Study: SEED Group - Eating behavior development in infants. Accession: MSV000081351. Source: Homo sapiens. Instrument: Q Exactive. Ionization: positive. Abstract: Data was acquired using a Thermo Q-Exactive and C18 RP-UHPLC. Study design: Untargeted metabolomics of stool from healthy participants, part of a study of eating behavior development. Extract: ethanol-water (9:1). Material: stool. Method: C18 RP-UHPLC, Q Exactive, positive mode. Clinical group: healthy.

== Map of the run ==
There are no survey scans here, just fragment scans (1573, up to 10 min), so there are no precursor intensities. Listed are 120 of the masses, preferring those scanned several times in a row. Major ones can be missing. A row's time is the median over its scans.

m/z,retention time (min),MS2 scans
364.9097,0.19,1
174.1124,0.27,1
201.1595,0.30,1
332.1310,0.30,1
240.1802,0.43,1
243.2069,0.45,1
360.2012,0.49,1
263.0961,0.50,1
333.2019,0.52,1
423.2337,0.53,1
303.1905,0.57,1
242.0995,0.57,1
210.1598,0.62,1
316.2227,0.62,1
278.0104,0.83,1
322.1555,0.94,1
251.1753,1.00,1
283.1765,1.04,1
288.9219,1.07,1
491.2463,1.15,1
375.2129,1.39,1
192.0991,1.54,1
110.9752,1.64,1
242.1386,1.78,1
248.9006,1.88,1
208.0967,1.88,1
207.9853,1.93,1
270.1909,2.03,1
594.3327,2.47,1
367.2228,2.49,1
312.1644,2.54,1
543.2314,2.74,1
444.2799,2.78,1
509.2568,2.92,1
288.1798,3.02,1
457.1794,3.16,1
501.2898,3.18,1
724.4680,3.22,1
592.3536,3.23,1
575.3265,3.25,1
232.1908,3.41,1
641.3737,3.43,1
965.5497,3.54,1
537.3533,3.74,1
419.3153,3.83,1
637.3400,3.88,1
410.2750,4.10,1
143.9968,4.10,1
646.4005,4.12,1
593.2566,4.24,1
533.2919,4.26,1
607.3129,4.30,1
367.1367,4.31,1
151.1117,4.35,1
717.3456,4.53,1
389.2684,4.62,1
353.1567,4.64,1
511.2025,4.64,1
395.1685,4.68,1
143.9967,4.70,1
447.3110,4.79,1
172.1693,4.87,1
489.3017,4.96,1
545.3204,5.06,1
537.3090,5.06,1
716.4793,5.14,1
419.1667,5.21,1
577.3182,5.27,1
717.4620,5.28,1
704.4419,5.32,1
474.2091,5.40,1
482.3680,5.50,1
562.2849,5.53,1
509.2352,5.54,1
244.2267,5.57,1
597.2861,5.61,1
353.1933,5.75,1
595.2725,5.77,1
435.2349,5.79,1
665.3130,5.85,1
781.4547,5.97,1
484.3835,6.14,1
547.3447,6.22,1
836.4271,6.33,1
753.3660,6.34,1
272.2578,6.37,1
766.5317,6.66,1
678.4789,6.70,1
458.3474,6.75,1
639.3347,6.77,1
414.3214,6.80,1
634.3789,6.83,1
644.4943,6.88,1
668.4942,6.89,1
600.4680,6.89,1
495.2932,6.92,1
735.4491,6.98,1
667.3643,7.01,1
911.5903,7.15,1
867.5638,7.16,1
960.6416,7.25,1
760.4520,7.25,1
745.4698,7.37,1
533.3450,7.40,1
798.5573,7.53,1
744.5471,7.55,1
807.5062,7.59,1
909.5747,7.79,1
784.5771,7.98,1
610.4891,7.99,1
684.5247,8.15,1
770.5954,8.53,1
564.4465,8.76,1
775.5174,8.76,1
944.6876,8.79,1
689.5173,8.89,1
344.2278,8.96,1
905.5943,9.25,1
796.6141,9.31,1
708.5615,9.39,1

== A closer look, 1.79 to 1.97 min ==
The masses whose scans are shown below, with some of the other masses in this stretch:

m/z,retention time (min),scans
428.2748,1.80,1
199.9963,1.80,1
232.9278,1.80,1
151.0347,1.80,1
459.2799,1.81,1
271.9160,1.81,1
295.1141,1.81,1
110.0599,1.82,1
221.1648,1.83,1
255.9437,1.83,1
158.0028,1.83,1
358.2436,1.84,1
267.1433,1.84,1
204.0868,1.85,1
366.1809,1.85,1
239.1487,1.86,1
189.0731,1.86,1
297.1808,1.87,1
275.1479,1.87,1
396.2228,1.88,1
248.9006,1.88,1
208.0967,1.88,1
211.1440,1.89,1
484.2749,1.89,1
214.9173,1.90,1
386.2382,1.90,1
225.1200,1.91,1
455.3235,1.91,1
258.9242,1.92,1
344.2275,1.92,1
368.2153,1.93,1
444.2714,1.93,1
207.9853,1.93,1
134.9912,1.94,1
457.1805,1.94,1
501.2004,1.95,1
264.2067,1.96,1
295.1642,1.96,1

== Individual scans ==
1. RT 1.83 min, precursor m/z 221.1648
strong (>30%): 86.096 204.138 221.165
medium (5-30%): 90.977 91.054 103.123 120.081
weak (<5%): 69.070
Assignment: C13H21N2O+; most likely C13H20N2O as [M+H]+. No structure assigned.
Annotated peaks: 69.070 = C5H9+; 86.096 = C5H12N+; 91.054 = C7H7+; 103.123 = C5H15N2+; 120.081 = C8H10N+; 204.138 = C13H18NO+; 221.165 = precursor
Possible structures for C13H20N2O [M+H]+ (probability): 0.23 N-(5-aminopentyl)-2-phenylacetamide, NCCCCCNC(=O)Cc1ccccc1 (in silico); 0.77 other

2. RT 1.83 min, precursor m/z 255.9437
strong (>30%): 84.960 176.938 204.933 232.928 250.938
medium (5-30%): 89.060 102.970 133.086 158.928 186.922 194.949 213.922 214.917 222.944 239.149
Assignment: Likely inorganic or metal-containing ion.

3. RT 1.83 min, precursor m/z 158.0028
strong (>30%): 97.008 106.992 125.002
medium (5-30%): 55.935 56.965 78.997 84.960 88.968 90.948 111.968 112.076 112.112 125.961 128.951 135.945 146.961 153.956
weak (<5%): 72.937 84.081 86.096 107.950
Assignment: Not annotated.

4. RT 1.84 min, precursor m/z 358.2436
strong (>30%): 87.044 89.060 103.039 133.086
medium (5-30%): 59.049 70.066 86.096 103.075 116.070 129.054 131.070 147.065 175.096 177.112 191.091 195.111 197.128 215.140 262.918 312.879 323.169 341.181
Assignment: Ion formula probably C15H36NO8+. Another ion of the same compound would help confirm this.
Annotated peaks: 59.049 = C3H7O+; 70.066 = C4H8N+; 86.096 = C5H12N+; 87.044 = C4H7O2+; 89.060 = C4H9O2+; 103.039 = C4H7O3+; 103.075 = C5H11O2+; 116.070 = C5H10NO2+; 129.054 = C6H9O3+; 131.070 = C6H11O3+; 147.065 = C6H11O4+; 175.096 = C8H15O4+; 177.112 = C8H17O4+; 191.091 = C8H15O5+

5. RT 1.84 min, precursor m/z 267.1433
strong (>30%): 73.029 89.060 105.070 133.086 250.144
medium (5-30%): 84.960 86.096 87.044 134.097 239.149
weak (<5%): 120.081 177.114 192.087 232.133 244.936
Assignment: C11H23O7+; most likely C11H22O7 as [M+H]+. No structure assigned.
Annotated peaks: 73.029 = C3H5O2+; 87.044 = C4H7O2+; 89.060 = C4H9O2+; 105.070 = C8H9+; 239.149 = C10H23O6+
Possible structures for C11H22O7 [M+H]+ (probability): 0.19 O=COCCOCCOCCOCCOCCO (in silico); 0.81 other

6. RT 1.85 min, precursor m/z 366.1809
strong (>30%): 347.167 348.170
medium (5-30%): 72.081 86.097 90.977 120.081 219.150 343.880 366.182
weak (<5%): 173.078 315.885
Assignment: Fragments with one fitting formula: 120.081 C8H10N+, 86.097 C5H12N+, 72.081 C4H10N+.

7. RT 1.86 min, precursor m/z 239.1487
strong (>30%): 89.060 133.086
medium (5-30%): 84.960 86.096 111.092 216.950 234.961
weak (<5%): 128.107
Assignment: Fragments with one fitting formula: 111.092 C6H11N2+, 89.060 C4H9O2+, 86.096 C5H12N+.

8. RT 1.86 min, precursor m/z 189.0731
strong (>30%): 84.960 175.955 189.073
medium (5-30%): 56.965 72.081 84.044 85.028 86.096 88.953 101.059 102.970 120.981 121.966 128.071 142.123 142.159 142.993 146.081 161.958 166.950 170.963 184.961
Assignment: Fragments with one fitting formula: 84.044 C4H6NO+.

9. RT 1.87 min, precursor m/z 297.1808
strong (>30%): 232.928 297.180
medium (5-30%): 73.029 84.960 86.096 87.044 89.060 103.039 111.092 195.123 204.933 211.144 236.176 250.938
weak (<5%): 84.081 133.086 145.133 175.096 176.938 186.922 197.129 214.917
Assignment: Ion formula probably C15H25N2O4+. Another ion of the same compound would help confirm this.

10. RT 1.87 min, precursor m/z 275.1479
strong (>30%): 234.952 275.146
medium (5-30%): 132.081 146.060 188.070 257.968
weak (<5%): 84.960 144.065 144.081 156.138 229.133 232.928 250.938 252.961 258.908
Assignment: Fragments with one fitting formula: 156.138 C9H18NO+, 132.081 C9H10N+.

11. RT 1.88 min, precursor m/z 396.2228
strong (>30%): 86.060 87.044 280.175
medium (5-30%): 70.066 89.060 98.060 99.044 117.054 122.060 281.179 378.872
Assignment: Tentative formulas, best first: C17H34NO9+ 0.76. Assuming C17H34NO9+: fragment formulas: 280.175 C12H26NO6+, 117.054 C5H9O3+, 99.044 C5H7O2+, 89.060 C4H9O2+, 87.044 C4H7O2+.

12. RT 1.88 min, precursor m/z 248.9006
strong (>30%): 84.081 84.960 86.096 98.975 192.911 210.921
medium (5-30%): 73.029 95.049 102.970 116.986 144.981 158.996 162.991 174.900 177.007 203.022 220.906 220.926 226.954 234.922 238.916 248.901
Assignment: Precursor loses CO to 220.906, C2H2O3 to 174.900.

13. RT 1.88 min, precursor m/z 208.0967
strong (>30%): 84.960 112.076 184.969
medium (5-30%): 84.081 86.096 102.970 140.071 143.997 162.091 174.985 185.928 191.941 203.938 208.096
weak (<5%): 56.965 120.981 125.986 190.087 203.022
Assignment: Ion formula probably C11H14NO3+. Much of the strong signal is not assigned to this ion.

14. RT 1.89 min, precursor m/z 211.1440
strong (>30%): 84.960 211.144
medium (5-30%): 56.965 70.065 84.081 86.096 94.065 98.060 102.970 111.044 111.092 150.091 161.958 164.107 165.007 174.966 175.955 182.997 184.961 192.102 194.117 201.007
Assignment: Ion formula C11H19N2O2+; adduct and structure open.

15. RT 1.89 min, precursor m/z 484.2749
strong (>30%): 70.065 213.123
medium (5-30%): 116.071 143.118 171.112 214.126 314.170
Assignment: C22H38N5O7+; most likely C22H37N5O7 as [M+H]+. No structure assigned. Class: Polypeptides.
Annotated peaks: 70.065 = C4H8N+; 116.071 = C5H10NO2+; 143.118 = C7H15N2O+; 171.112 = C8H15N2O2+; 213.123 = C10H17N2O3+; 314.170 = C14H24N3O5+
Possible structures for C22H37N5O7 [M+H]+ (probability): 0.16 CC(N)C(=O)NC(C(=O)NC(C(=O)N1CCCC1C(=O)N1CCCC1C(=O)O)C(C)O)C(C)C (in silico); 0.84 other

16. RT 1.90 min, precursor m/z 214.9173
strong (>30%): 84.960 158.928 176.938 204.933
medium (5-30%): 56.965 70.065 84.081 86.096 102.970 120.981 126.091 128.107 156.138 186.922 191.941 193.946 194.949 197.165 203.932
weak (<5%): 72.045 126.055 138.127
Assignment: Likely inorganic or metal-containing ion.

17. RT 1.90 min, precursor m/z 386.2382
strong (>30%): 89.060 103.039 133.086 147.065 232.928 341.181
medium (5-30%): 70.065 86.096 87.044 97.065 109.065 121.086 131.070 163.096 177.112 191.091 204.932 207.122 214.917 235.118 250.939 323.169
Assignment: C16H36NO9+; most likely C16H32O9 as [M+NH4]+. No structure assigned.
Annotated peaks: 87.044 = C4H7O2+; 89.060 = C4H9O2+; 97.065 = C6H9O+; 103.039 = C4H7O3+; 109.065 = C7H9O+; 121.086 = C5H13O3+; 131.070 = C6H11O3+; 147.065 = C6H11O4+; 163.096 = C7H15O4+; 177.112 = C8H17O4+; 191.091 = C8H15O5+; 207.122 = C9H19O5+; 323.169 = C14H27O8+; 341.181 = C14H29O9+

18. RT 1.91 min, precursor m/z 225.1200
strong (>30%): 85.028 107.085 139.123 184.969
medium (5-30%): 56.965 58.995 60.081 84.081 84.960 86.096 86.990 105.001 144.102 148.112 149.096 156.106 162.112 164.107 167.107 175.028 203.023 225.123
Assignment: Ion formula probably C9H18N2NaO3+. Another ion of the same compound would help confirm this.
Annotated peaks: 60.081 = C3H10N+; 84.081 = C5H10N+; 85.028 = C4H5O2+; 86.096 = C5H12N+; 107.085 = C8H11+; 139.123 = C8H15N2+; 144.102 = C7H14NO2+; 162.112 = C7H16NO3+; 225.123 = precursor

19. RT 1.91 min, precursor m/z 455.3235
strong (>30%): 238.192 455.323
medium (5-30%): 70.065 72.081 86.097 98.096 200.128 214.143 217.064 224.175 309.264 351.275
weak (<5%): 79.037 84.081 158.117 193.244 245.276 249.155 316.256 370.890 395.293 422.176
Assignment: Fragments with one fitting formula: 158.117 C8H16NO2+, 98.096 C6H12N+, 86.097 C5H12N+, 84.081 C5H10N+, 72.081 C4H10N+, 70.065 C4H8N+.

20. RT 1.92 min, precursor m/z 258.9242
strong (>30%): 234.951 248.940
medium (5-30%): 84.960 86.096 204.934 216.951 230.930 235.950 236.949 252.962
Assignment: Likely inorganic or metal-containing ion.

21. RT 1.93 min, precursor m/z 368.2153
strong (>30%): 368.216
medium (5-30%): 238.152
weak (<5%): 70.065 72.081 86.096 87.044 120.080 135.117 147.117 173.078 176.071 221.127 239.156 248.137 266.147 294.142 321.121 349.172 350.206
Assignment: Ion formula probably C16H31N3NaO5+.
Annotated peaks: 70.065 = C4H8N+; 72.081 = C4H10N+; 86.096 = C5H12N+; 87.044 = C4H7O2+; 120.080 = C8H10N+; 135.117 = C10H15+; 147.117 = C11H15+; 173.078 = C6H14NaO4+; 176.071 = C10H10NO2+; 221.127 = C10H18N2NaO2+; 238.152 = C10H21N3NaO2+; 248.137 = C11H19N3NaO2+; 266.147 = C11H21N3NaO3+; 294.142 = C12H21N3NaO4+; 350.206 = C16H29N3NaO4+; 368.216 = precursor
Possible structures for C16H31N3O5 [M+Na]+ (probability): 0.10 CCCCCNC(=O)CNC(=O)CCNC(=O)C(O)C(C)(C)CO; 0.90 other

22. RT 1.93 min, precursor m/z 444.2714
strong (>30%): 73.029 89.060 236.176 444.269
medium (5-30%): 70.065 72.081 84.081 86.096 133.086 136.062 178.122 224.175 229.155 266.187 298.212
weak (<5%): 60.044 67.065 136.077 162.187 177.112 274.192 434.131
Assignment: Fragments with one fitting formula: 136.062 C5H6N5+, 89.060 C4H9O2+, 86.096 C5H12N+, 84.081 C5H10N+, 73.029 C3H5O2+, 72.081 C4H10N+, 70.065 C4H8N+, 60.044 C2H6NO+.

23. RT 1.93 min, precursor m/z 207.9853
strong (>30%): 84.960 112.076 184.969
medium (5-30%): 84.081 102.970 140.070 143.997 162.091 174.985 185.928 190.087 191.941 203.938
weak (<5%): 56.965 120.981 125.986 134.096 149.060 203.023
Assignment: Likely calcium adduct ion: CaC6H6N3OS+.

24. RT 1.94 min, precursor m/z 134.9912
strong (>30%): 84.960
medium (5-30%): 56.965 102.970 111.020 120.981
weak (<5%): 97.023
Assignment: Likely inorganic or metal-containing ion. This scan alone may not settle the call.

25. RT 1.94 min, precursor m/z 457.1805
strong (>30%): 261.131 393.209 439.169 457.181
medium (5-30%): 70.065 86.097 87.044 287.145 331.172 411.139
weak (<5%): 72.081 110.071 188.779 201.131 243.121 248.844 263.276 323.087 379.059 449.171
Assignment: Precursor loses H2O to 439.169, C2H6O to 411.139. Fragments with one fitting formula: 110.071 C5H8N3+, 87.044 C4H7O2+, 86.097 C5H12N+, 72.081 C4H10N+, 70.065 C4H8N+.

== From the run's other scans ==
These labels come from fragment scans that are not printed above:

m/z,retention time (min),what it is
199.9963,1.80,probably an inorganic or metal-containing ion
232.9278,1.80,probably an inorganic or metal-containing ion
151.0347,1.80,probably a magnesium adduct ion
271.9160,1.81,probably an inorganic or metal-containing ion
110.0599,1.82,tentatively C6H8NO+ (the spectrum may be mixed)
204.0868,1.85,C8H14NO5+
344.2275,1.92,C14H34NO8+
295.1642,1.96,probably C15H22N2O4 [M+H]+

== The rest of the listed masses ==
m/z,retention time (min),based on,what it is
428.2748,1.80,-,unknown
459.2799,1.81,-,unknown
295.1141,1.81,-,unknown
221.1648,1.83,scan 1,probably C13H20N2O [M+H]+
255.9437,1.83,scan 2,probably an inorganic or metal-containing ion
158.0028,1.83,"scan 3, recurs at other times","unknown (perhaps background, or a peak's tail)"
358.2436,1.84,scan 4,tentatively C15H36NO8+
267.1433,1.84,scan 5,probably C11H22O7 [M+H]+
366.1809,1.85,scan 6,unknown
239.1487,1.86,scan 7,unknown
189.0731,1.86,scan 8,unknown
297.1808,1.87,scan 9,tentatively C15H25N2O4+
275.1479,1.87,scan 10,unknown
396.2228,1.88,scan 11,unknown
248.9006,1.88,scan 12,unknown
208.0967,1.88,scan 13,tentatively C11H14NO3+ (the spectrum may be mixed)
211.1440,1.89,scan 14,probably C11H19N2O2+
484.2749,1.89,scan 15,probably C22H37N5O7 [M+H]+
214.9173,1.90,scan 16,probably an inorganic or metal-containing ion
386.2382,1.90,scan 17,probably C16H32O9 [M+NH4]+
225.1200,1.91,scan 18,tentatively C9H18N2NaO3+
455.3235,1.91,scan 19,unknown
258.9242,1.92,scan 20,probably an inorganic or metal-containing ion
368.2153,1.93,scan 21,tentatively C16H31N3NaO5+
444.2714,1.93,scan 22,unknown
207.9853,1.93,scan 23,probably a calcium adduct ion
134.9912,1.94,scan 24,probably an inorganic or metal-containing ion
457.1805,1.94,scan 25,unknown
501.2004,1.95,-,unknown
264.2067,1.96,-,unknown